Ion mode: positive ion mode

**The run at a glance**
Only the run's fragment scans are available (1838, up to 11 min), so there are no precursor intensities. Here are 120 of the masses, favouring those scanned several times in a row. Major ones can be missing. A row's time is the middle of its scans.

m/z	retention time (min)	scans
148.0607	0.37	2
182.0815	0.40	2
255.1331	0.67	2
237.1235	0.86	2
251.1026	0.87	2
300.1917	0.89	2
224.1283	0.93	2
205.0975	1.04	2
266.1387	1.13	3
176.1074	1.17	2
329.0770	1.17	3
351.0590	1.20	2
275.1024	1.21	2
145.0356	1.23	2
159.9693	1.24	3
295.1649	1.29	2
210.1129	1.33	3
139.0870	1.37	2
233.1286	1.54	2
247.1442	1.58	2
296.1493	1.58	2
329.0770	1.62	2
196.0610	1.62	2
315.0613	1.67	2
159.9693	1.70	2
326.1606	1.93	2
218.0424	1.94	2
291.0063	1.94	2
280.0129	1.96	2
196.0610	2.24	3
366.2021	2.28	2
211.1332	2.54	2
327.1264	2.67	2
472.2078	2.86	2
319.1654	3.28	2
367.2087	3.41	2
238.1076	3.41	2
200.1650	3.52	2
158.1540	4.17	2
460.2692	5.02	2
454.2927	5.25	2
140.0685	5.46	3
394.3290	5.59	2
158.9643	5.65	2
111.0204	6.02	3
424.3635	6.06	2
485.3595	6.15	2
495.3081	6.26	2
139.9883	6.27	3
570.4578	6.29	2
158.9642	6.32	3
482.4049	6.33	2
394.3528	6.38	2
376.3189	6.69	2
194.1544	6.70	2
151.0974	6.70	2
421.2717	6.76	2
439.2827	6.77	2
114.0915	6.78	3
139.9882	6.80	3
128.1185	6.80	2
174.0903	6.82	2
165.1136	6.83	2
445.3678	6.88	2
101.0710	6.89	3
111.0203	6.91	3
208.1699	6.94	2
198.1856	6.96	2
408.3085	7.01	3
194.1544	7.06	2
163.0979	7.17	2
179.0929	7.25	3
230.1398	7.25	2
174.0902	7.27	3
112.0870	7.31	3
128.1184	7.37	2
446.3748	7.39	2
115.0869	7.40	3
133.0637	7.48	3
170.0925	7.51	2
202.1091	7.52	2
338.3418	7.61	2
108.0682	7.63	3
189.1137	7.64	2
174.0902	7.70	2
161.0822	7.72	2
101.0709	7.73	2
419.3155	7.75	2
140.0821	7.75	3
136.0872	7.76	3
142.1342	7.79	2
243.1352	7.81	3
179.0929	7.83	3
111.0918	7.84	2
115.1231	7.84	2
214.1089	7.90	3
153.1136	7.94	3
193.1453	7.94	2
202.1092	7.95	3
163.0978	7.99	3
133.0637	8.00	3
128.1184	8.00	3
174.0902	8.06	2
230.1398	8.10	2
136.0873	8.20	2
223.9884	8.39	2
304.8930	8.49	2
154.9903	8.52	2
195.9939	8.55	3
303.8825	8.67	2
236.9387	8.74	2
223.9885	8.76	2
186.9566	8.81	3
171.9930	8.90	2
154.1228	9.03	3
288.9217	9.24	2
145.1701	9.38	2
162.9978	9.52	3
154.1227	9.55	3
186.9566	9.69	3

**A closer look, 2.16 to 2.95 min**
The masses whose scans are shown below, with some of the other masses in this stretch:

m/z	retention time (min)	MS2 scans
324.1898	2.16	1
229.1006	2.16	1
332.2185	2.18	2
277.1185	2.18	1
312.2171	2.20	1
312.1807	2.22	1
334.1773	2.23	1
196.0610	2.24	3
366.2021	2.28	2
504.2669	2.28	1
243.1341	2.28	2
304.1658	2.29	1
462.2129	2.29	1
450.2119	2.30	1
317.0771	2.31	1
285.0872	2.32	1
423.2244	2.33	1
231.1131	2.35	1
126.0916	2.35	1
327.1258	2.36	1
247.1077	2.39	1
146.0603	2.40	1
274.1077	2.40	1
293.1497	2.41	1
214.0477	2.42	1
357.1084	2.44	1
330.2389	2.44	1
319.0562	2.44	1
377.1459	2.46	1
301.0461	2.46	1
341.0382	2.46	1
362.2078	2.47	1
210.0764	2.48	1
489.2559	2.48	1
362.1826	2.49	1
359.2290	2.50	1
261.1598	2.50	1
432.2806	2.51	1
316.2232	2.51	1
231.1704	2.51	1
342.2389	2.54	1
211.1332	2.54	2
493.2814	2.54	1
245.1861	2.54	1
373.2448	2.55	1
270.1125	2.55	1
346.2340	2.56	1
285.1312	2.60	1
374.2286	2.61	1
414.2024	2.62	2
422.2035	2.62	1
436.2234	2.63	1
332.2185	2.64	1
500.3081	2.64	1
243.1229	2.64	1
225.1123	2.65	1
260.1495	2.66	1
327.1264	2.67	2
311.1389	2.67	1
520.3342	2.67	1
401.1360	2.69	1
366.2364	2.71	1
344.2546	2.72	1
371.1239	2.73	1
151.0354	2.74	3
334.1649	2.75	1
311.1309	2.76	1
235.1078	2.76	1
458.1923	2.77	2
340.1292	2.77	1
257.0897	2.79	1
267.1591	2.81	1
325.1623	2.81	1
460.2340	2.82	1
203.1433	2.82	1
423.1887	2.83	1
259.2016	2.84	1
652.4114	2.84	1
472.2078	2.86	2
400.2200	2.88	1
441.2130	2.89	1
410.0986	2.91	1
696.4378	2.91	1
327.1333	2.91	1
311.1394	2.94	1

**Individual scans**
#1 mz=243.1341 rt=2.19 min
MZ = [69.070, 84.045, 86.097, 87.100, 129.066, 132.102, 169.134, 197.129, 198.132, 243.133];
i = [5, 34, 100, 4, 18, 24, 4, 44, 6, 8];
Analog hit: Pyroglutamylvaline | CC(C)C(NC(=O)C1CCC(=O)N1)C(=O)O | [M+H]+ | delta +14.0157 | +CH2. That gives C11H18N2O4 ([M+H]+). Suggests one more CH2 (methylated form or homolog). The scaffold is a hypothesis.
Assigned peaks: 69.070: C5H9+ | 84.045: C4H6NO+ | 86.097: C5H12N+ | 129.066: C5H9N2O2+ | 132.102: C6H14NO2+ | 169.134: C9H17N2O+ loss of C2H2O3 | 197.129: C10H17N2O2+ loss of CH2O2 | 243.133: C11H19N2O4+ (precursor)

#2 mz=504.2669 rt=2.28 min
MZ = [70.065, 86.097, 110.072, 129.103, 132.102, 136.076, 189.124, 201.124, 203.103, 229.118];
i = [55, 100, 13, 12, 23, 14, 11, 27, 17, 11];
Small ions: 136.076 C8H10NO+, 132.102 C6H14NO2+, 129.103 C6H13N2O+, 110.072 C5H8N3+, 86.097 C5H12N+, 70.065 C4H8N+. Commonly read as 86.097 (leucine or isoleucine immonium), 70.065 (proline immonium), though other structures fit. Formula candidates: C21H38N5O9+, score 0.20.

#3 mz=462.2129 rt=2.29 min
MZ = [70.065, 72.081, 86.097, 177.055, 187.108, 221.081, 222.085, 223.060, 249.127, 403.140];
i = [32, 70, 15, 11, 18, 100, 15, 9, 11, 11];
Tentative composition C24H32NO8+.
Assigned peaks: 177.055: C10H9O3+ | 221.081: C12H13O4+ | 223.060: C11H11O5+ | 249.127: C18H17O+ | 403.140: C21H23O8+ loss of C3H9N

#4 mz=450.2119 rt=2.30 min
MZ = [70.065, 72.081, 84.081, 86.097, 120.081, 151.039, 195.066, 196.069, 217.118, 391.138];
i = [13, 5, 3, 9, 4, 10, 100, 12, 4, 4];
The ion is C23H32NO8+.
Assigned peaks: 151.039: C8H7O3+ | 195.066: C10H11O4+
Possible structures for C23H32NO8 [M]+ (probability): 0.17 COc1cc(C(O)C(CO)Oc2ccc(C(=O)OCC[N+](C)(C)C)cc2OC)ccc1O (in silico) | 0.83 not listed

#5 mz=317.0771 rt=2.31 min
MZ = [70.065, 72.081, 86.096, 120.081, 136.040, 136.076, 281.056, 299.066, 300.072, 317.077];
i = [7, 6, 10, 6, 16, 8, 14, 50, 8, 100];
Ion C15H13N2O6+, likely [M+H]+ of C15H12N2O6; structure open.
Assigned peaks: 136.040: C7H6NO2+ | 281.056: C15H9N2O4+ loss of 2 H2O | 299.066: C15H11N2O5+ loss of H2O | 317.077: C15H13N2O6+ (precursor)

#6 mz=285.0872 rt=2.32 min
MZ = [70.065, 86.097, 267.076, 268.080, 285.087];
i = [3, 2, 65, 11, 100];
Ion C15H13N2O4+, likely [M+H]+ of C15H12N2O4; structure open.
Assigned peaks: 267.076: C15H11N2O3+ loss of H2O | 285.087: C15H13N2O4+ (precursor)
Possible structures for C15H12N2O4 [M+H]+ (probability): 0.14 Griseoluteic acid, COc1ccc(CO)c2nc3cccc(C(=O)O)c3nc12 | 0.04 5-(2-hydroxyacetyl)-5,10-dihydrophenazine-1-carboxylic acid, O=C(O)c1cccc2c1Nc1ccccc1N2C(=O)CO | 0.82 not listed

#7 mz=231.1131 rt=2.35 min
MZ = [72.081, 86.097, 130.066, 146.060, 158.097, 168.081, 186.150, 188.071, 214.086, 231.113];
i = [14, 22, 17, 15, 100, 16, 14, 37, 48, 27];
[M+H]+ of C13H14N2O2. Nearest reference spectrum Tetrahydroharman-3-carboxylic acid, CC1NC(C(=O)O)Cc2c1[nH]c1ccccc21; the fit is partial, so an isomer is as likely.
Assigned peaks: 130.066: C9H8N+ | 146.060: C9H8NO+ loss of C4H7NO | 158.097: C11H12N+ loss of C2H3NO2 | 168.081: C12H10N+ loss of CH5NO2 | 188.071: C11H10NO2+ loss of C2H5N | 214.086: C13H12NO2+ loss of NH3 | 231.113: C13H15N2O2+ (precursor)

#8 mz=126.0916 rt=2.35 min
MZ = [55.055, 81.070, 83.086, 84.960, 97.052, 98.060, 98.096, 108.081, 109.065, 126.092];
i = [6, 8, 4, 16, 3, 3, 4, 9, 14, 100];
The ion is C7H12NO+. Possibly formed in the source.
Assigned peaks: 55.055: C4H7+ loss of C3H5NO | 81.070: C6H9+ loss of CH3NO | 83.086: C6H11+ loss of HNCO | 98.060: C5H8NO+ loss of C2H4 | 98.096: C6H12N+ loss of CO | 108.081: C7H10N+ loss of H2O | 109.065: C7H9O+ loss of NH3 | 126.092: C7H12NO+ (precursor)

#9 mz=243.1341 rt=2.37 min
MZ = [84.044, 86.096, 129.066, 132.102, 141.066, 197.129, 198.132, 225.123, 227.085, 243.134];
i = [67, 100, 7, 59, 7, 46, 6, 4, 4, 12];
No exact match. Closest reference: Pyroglutamylvaline, CC(C)C(NC(=O)C1CCC(=O)N1)C(=O)O ([M+H]+ 229.1183), shifted by +14.0157 (+CH2). Ion C11H19N2O4+, neutral C11H18N2O4. Likely change: one more CH2 (methylated form or homolog). The formula is firmer than the structure.
Assigned peaks: 84.044: C4H6NO+ | 86.096: C5H12N+ | 129.066: C5H9N2O2+ | 132.102: C6H14NO2+ | 197.129: C10H17N2O2+ loss of CH2O2 | 225.123: C11H17N2O3+ loss of H2O | 243.134: C11H19N2O4+ (precursor)

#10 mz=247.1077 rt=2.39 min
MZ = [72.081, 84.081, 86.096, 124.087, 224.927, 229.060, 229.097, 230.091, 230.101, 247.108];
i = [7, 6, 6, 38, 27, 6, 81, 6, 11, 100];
Ion C13H15N2O3+, likely [M+H]+ of C13H14N2O3; structure open.
Assigned peaks: 72.081: C4H10N+ | 84.081: C5H10N+ | 229.097: C13H13N2O2+ loss of H2O | 247.108: C13H15N2O3+ (precursor)

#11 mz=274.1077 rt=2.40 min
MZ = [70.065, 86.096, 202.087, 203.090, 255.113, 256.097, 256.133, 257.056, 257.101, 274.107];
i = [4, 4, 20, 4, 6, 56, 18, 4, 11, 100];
Tentative composition C15H16NO4+.
Assigned peaks: 70.065: C4H8N+ | 202.087: C12H12NO2+ loss of C3H4O2 | 256.097: C15H14NO3+ loss of H2O | 274.107: C15H16NO4+ (precursor)

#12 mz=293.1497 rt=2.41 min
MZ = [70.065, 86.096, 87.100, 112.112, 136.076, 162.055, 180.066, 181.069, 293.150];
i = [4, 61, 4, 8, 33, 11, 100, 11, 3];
Tentative composition C15H21N2O4+. This ion alone may not settle the call.
Assigned peaks: 70.065: C4H8N+ | 86.096: C5H12N+ | 112.112: C7H14N+ | 136.076: C8H10NO+ | 162.055: C9H8NO2+ | 180.066: C9H10NO3+ | 293.150: C15H21N2O4+ (precursor)

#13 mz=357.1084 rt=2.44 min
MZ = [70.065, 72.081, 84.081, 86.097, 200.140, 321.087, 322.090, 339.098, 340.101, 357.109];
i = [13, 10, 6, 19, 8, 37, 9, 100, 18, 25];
Ion C18H17N2O6+, likely [M+H]+ of C18H16N2O6; structure open.
Assigned peaks: 70.065: C4H8N+ | 72.081: C4H10N+ | 84.081: C5H10N+ | 321.087: C18H13N2O4+ loss of 2 H2O | 339.098: C18H15N2O5+ loss of H2O | 357.109: C18H17N2O6+ (precursor)

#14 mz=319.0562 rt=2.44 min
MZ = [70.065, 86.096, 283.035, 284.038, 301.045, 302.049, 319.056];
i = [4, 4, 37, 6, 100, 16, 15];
Ion C14H11N2O7+, likely [M+H]+ of C14H10N2O7; structure open.
Assigned peaks: 301.045: C14H9N2O6+ loss of H2O | 319.056: C14H11N2O7+ (precursor)
Possible structures for C14H10N2O7 [M+H]+ (probability): 0.06 O=C(O)c1cc(N=Nc2cc(C(=O)O)c(O)cc2O)ccc1O (in silico) | 0.03 O=C(O)c1cc(N=Nc2ccc(O)c(C(=O)O)c2O)ccc1O (in silico) | 0.03 Nc1c(O)cc(N=C2C(=O)C=CC=C2C(=O)O)c(O)c1C(=O)O | 0.88 not listed

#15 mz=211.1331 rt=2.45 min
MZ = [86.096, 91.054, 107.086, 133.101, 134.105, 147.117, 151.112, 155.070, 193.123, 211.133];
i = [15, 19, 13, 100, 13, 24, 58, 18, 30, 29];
Jasmonic acid, C12H18O3, [M+H]+, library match (level 2). SMILES CCC=CCC1C(=O)CCC1CC(=O)O.
Assigned peaks: 91.054: C7H7+ | 107.086: C8H11+ | 133.101: C10H13+ loss of C2H6O3 | 147.117: C11H15+ loss of CH2O2 + H2O | 151.112: C10H15O+ loss of C2H4O2 | 155.070: C8H11O3+ loss of C4H8 | 193.123: C12H17O2+ loss of H2O | 211.133: C12H19O3+ (precursor)

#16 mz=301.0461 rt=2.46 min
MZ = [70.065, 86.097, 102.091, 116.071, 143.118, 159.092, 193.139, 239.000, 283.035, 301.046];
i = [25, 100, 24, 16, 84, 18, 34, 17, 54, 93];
Tentative composition C14H9N2O6+. A better scan would help confirm this. Some main peaks are unassigned, so the spectrum may be mixed.

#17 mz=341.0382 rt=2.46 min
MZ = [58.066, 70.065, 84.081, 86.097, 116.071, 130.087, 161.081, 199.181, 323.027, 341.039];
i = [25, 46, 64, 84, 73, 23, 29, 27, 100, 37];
Elutes with scan 14, and the two masses fit one molecule, C14H10N2O7, as [M+H]+ there and [M+Na]+ here. So this ion is probably C14H10N2NaO7+.

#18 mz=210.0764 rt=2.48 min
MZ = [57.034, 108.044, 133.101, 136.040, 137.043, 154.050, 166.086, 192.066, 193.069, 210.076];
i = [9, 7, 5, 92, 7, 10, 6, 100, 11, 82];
[M+H]+ of C10H11NO4, probably 2-hydroxy-5-(propanoylamino)benzoic acid, CCC(=O)Nc1ccc(O)c(C(=O)O)c1.
Assigned peaks: 57.034: C3H5O+ | 108.044: C6H6NO+ | 136.040: C7H6NO2+ loss of C3H6O2 | 154.050: C7H8NO3+ loss of C3H4O | 166.086: C9H12NO2+ loss of CO2 | 192.066: C10H10NO3+ loss of H2O | 210.076: C10H12NO4+ (precursor)
Possible structures for C10H11NO4 [M+H]+ (probability): 0.75 2-hydroxy-5-(propanoylamino)benzoic acid, CCC(=O)Nc1ccc(O)c(C(=O)O)c1 | 0.05 5-amino-2-hydroxy-3-propanoylbenzoic acid, CCC(=O)c1cc(N)cc(C(=O)O)c1O | 0.20 not listed

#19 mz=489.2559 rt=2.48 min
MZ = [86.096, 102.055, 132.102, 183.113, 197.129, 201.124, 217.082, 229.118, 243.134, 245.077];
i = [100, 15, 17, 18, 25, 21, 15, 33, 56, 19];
Ion C21H37N4O9+, likely [M+H]+ of C21H36N4O9; structure open.
Assigned peaks: 86.096: C5H12N+ | 102.055: C4H8NO2+ | 132.102: C6H14NO2+ | 183.113: C9H15N2O2+ | 197.129: C10H17N2O2+ | 201.124: C9H17N2O3+ | 217.082: C8H13N2O5+ | 229.118: C10H17N2O4+ | 243.134: C11H19N2O4+ | 245.077: C9H13N2O6+

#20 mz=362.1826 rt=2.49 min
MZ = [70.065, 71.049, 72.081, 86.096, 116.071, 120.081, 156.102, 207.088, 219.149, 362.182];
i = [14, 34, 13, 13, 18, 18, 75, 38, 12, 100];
Ion C17H24N5O4+, likely [M+H]+ of C17H23N5O4; structure open.
Assigned peaks: 70.065: C4H8N+ | 71.049: C4H7O+ | 72.081: C4H10N+ | 86.096: C5H12N+ | 116.071: C5H10NO2+ | 120.081: C8H10N+ | 156.102: C8H14NO2+ | 207.088: C9H11N4O2+ | 219.149: C13H19N2O+ | 362.182: C17H24N5O4+ (precursor)
Possible structures for C17H23N5O4 [M+H]+ (probability): 0.45 COc1cc2c(N)nc(NCCCNC(=O)C3CCCO3)nc2cc1O | 0.04 COc1cc2nc(NCCCNC(=O)C3CCCO3)nc(N)c2cc1O (in silico) | 0.51 not listed

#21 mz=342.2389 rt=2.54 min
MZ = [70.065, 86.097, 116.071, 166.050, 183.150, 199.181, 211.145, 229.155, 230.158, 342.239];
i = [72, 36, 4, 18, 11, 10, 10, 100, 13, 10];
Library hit: diprotin A; C17H31N3O4; [M+H]+; CCC(C)C(N)C(=O)N1CCCC1C(=O)NC(C(=O)O)C(C)CC. A positional isomer or stereoisomer could give the same spectrum.
Assigned peaks: 70.065: C4H8N+ | 86.097: C5H12N+ | 116.071: C5H10NO2+ | 183.150: C10H19N2O+ | 211.145: C11H19N2O2+ | 229.155: C11H21N2O3+ | 342.239: C17H32N3O4+ (precursor)

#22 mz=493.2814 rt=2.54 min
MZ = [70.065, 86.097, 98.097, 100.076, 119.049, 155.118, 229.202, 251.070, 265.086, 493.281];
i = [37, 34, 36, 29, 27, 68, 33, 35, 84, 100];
Ion C28H37N4O4+, likely [M+H]+ of C28H36N4O4; structure open.
Assigned peaks: 70.065: C4H8N+ | 86.097: C5H12N+ | 98.097: C6H12N+ | 100.076: C5H10NO+ | 119.049: C8H7O+ | 155.118: C8H15N2O+ | 229.202: C11H25N4O+ | 251.070: C16H11O3+ | 265.086: C17H13O3+ | 493.281: C28H37N4O4+ (precursor)
Possible structures for C28H36N4O4 [M+H]+ (probability): 0.24 O=C1C2c3cc(ccc3OC2c2ccc(O)cc2)C2CC(O)=NCCCN1CCCCNCCCN2 | 0.20 O=C1CC2NCCCNCCCCN(CCCN1)C(=O)C=Cc1ccc(O)c(c1)Oc1ccc2cc1 | 0.06 O=C1CC2NCCCNCCCCN(CCCN1)C(=O)C1c3c(cccc32)OC1c1ccc(O)cc1 | 0.03 O=C1CC2NCCCCNCCCN(CCCN1)C(=O)C1c3cc2ccc3OC1c1ccc(O)cc1 | 0.47 not listed

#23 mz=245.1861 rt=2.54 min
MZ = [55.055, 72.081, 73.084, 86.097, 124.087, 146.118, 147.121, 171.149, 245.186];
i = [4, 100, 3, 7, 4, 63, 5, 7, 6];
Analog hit: Valylproline | CC(C)C(N)C(=O)N1CCCC1C(=O)O | [M+H]+ | delta +30.0470 | +C2H6. Ion C12H25N2O3+, neutral C12H24N2O3. The formula is firmer than the structure.
Assigned peaks: 55.055: C4H7+ | 72.081: C4H10N+ | 86.097: C5H12N+ | 146.118: C7H16NO2+ loss of C5H9NO | 245.186: C12H25N2O3+ (precursor)

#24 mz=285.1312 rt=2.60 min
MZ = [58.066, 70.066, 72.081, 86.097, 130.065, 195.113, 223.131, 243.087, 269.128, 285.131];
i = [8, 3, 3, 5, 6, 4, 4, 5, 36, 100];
Small ions: 130.065 C9H8N+, 86.097 C5H12N+, 72.081 C4H10N+, 70.066 C4H8N+, 58.066 C3H8N+. Commonly read as 130.065 (indole methylene), though other structures fit.

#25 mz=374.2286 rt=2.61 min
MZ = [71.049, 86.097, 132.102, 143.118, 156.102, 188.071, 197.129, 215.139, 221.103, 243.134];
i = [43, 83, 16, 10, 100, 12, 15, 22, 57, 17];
Ion C17H32N3O6+, likely [M+H]+ of C17H31N3O6; structure open.
Assigned peaks: 71.049: C4H7O+ | 86.097: C5H12N+ | 132.102: C6H14NO2+ | 143.118: C7H15N2O+ | 156.102: C8H14NO2+ | 188.071: C11H10NO2+ | 197.129: C10H17N2O2+ | 215.139: C10H19N2O3+ | 243.134: C11H19N2O4+
Possible structures for C17H31N3O6 [M+H]+ (probability): 0.17 Ile-Glu-Ile, CCC(C)C(N)C(=O)NC(CCC(=O)O)C(=O)NC(C(=O)O)C(C)CC | 0.12 Ile-Glu-Leu, CCC(C)C(N)C(=O)NC(CCC(=O)O)C(=O)NC(CC(C)C)C(=O)O | 0.11 Leu-Glu-Ile, CCC(C)C(NC(=O)C(CCC(=O)O)NC(=O)C(N)CC(C)C)C(=O)O | 0.05 Leu-Glu-Leu, CC(C)CC(N)C(=O)NC(CCC(=O)O)C(=O)NC(CC(C)C)C(=O)O | 0.55 not listed

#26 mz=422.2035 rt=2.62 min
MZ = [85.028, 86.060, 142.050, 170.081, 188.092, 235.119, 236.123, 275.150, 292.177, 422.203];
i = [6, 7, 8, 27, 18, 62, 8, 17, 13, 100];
[M+H]+ of C19H27N5O6; best candidate, uncertain: COc1cc2nc(N(C)CCCNC(=O)C(O)CCC(=O)O)nc(N)c2cc1OC.
Assigned peaks: 85.028: C4H5O2+ | 86.060: C4H8NO+ | 142.050: C6H8NO3+ | 170.081: C8H12NO3+ | 188.092: C8H14NO4+ | 235.119: C11H15N4O2+ | 275.150: C14H19N4O2+ | 422.203: C19H28N5O6+ (precursor)
Possible structures for C19H27N5O6 [M+H]+ (probability): 0.53 COc1cc2nc(N(C)CCCNC(=O)C(O)CCC(=O)O)nc(N)c2cc1OC | 0.47 not listed

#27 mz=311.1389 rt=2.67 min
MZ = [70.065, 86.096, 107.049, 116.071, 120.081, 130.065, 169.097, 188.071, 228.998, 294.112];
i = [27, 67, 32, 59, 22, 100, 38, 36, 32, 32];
Ion C18H19N2O3+, likely [M+H]+ of C18H18N2O3; structure open.
Assigned peaks: 70.065: C4H8N+ | 86.096: C5H12N+ | 107.049: C7H7O+ | 116.071: C5H10NO2+ | 120.081: C8H10N+ | 130.065: C9H8N+ | 169.097: C8H13N2O2+ | 188.071: C11H10NO2+ | 294.112: C18H16NO3+ loss of NH3

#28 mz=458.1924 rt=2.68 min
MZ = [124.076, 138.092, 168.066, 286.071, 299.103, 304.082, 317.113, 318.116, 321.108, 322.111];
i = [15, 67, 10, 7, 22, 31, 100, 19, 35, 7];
Tentative composition C23H28N3O7+.
Assigned peaks: 124.076: C7H10NO+ | 138.092: C8H12NO+ | 168.066: C8H10NO3+ | 286.071: C15H12NO5+ | 299.103: C16H15N2O4+ | 304.082: C15H14NO6+ | 317.113: C16H17N2O5+ | 321.108: C15H17N2O6+

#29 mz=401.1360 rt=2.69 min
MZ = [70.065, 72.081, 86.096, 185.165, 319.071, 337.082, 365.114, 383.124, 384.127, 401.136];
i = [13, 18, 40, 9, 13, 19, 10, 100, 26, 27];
Neutral losses: 2 H2O to 365.114. Small ions: 86.096 C5H12N+, 72.081 C4H10N+, 70.065 C4H8N+. Commonly read as 86.096 (leucine or isoleucine immonium), though other structures fit.

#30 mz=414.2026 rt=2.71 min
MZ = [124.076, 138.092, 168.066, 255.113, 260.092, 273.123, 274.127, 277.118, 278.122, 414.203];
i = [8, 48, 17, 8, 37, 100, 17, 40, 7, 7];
Formula candidates: C22H28N3O5+, score 0.62. If right, neutral C22H27N3O5, [M+H]+. Assuming C22H28N3O5+: peaks explained: 277.118 C14H17N2O4+, 273.123 C15H17N2O3+, 260.092 C14H14NO4+, 255.113 C15H15N2O2+, 168.066 C8H10NO3+, 138.092 C8H12NO+, 124.076 C7H10NO+.

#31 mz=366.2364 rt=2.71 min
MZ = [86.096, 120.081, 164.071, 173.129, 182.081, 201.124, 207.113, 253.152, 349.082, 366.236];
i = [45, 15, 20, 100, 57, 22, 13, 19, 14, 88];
Ion C17H33N3NaO4+, likely [M+Na]+ of C17H33N3O4; structure open.
Assigned peaks: 86.096: C5H12N+ | 120.081: C8H10N+ | 164.071: C9H10NO2+ | 173.129: C8H17N2O2+ | 182.081: C9H12NO3+ | 201.124: C9H17N2O3+ | 253.152: C11H22N2NaO3+ | 366.236: C17H33N3NaO4+ (precursor)

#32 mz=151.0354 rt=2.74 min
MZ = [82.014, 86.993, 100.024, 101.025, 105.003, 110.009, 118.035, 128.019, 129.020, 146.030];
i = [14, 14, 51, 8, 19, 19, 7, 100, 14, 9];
Probably not a sample metabolite as such: magnesium adduct ion, MgC5H7N2O2+.

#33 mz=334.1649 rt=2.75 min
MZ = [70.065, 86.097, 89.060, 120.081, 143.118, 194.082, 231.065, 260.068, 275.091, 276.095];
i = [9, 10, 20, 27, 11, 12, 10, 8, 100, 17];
Tentative composition C18H24NO5+.
Assigned peaks: 70.065: C4H8N+ | 86.097: C5H12N+ | 120.081: C8H10N+ | 194.082: C10H12NO3+ | 231.065: C13H11O4+ | 275.091: C15H15O5+ loss of C3H9N

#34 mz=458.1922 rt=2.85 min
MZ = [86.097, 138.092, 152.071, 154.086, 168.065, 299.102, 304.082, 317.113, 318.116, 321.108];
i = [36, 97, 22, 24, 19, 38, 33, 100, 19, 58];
Tentative composition C23H28N3O7+.
Assigned peaks: 86.097: C5H12N+ | 138.092: C8H12NO+ | 152.071: C8H10NO2+ | 154.086: C8H12NO2+ | 168.065: C8H10NO3+ | 299.102: C16H15N2O4+ | 304.082: C15H14NO6+ | 317.113: C16H17N2O5+ | 321.108: C15H17N2O6+

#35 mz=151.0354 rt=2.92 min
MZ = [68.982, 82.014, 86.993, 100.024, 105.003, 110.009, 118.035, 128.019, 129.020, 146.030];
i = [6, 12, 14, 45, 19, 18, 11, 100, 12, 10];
Probably not a sample metabolite as such: magnesium adduct ion, MgC5H7N2O2+.

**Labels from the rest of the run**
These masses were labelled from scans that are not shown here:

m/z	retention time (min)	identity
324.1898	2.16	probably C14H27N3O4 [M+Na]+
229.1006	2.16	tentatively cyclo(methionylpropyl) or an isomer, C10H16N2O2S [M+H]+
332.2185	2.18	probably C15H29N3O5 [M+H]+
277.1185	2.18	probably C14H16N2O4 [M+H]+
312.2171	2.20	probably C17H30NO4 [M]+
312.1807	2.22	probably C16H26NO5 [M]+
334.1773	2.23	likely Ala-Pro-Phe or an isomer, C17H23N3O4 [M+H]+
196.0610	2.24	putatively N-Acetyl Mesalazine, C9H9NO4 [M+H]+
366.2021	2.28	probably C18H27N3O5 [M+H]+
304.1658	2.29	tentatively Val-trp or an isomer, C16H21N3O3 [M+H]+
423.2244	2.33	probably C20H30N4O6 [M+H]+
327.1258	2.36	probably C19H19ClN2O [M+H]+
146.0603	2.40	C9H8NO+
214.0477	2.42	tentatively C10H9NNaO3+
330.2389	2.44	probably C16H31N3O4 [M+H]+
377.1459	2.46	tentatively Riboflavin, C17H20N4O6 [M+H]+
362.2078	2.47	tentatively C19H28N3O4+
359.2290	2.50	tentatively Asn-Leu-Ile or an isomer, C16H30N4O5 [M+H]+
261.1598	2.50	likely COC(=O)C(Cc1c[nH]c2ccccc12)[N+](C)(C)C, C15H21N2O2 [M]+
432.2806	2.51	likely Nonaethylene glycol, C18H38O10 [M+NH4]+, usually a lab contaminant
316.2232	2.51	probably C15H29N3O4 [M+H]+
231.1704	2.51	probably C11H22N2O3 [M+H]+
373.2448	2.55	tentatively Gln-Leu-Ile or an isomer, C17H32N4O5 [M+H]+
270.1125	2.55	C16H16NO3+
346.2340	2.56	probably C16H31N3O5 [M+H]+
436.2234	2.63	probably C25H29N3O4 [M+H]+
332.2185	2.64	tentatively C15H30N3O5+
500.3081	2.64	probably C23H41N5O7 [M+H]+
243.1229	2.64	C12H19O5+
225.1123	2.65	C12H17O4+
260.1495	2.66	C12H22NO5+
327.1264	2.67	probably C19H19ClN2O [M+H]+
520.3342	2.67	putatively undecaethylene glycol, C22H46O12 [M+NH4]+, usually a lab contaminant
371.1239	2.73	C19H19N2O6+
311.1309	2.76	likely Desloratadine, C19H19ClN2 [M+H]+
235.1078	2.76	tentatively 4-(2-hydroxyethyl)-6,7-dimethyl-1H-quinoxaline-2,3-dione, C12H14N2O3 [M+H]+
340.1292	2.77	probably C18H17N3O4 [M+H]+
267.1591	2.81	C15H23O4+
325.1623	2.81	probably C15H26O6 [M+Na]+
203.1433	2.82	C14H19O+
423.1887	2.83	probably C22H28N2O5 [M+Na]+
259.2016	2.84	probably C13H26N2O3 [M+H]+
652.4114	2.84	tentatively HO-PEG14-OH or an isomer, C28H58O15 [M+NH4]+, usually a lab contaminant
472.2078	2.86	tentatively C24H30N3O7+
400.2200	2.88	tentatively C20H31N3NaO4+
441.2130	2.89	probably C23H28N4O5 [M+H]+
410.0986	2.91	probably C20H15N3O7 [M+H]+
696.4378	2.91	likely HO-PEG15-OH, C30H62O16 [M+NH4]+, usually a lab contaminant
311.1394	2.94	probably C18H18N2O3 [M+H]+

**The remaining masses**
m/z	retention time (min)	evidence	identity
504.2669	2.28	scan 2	unlabelled
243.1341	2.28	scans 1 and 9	probably C11H18N2O4 [M+H]+
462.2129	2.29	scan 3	tentatively C24H32NO8+
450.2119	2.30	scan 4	C23H32NO8+
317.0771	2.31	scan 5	probably C15H12N2O6 [M+H]+
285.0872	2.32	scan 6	probably C15H12N2O4 [M+H]+
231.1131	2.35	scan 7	tentatively Tetrahydroharman-3-carboxylic acid or an isomer, C13H14N2O2 [M+H]+
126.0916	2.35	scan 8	C7H12NO+
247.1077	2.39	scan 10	probably C13H14N2O3 [M+H]+
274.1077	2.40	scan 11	tentatively C15H16NO4+
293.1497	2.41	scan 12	tentatively C15H21N2O4+
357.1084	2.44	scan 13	probably C18H16N2O6 [M+H]+
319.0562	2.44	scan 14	probably C14H10N2O7 [M+H]+
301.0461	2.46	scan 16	tentatively C14H9N2O6+ (the spectrum may be mixed)
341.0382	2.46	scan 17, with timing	probably [M+Na]+ of the molecule that gives 319.0562 (C14H10N2O7)
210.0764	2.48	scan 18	likely 2-hydroxy-5-(propanoylamino)benzoic acid, C10H11NO4 [M+H]+
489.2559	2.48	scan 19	probably C21H36N4O9 [M+H]+
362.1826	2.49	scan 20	probably C17H23N5O4 [M+H]+
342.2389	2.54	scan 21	putatively diprotin A or an isomer, C17H31N3O4 [M+H]+
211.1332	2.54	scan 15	putatively Jasmonic acid, C12H18O3 [M+H]+
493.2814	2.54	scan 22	probably C28H36N4O4 [M+H]+
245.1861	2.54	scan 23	probably C12H24N2O3 [M+H]+
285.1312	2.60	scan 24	unlabelled
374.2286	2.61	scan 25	probably C17H31N3O6 [M+H]+
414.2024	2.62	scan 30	unlabelled
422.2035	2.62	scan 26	tentatively COc1cc2nc(N(C)CCCNC(=O)C(O)CCC(=O)O)nc(N)c2cc1OC, C19H27N5O6 [M+H]+
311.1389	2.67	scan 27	probably C18H18N2O3 [M+H]+
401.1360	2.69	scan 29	unlabelled
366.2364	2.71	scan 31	probably C17H33N3O4 [M+Na]+
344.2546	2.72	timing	probably [M+H]+ of the molecule that gives 366.2364 (C17H33N3O4)
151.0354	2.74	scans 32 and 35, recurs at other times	probably a magnesium adduct ion (perhaps background, or a peak's tail)
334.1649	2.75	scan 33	tentatively C18H24NO5+
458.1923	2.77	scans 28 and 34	tentatively C23H28N3O7+
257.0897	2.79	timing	probably [M+Na]+ of the molecule that gives 235.1078 (C12H14N2O3)
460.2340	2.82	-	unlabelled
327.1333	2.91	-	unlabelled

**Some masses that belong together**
- At 2.44 min, 2 masses probably come from one molecule, C14H10N2O7: 319.0562 [M+H]+ and 341.0382 [M+Na]+.
- At 2.71 min, 2 masses probably come from one molecule, C17H33N3O4: 366.2364 [M+Na]+ and 344.2546 [M+H]+.
- At 2.76 min, 2 masses probably come from one molecule, tentatively 4-(2-hydroxyethyl)-6,7-dimethyl-1H-quinoxaline-2,3-dione (C12H14N2O3): 235.1078 [M+H]+ and 257.0897 [M+Na]+.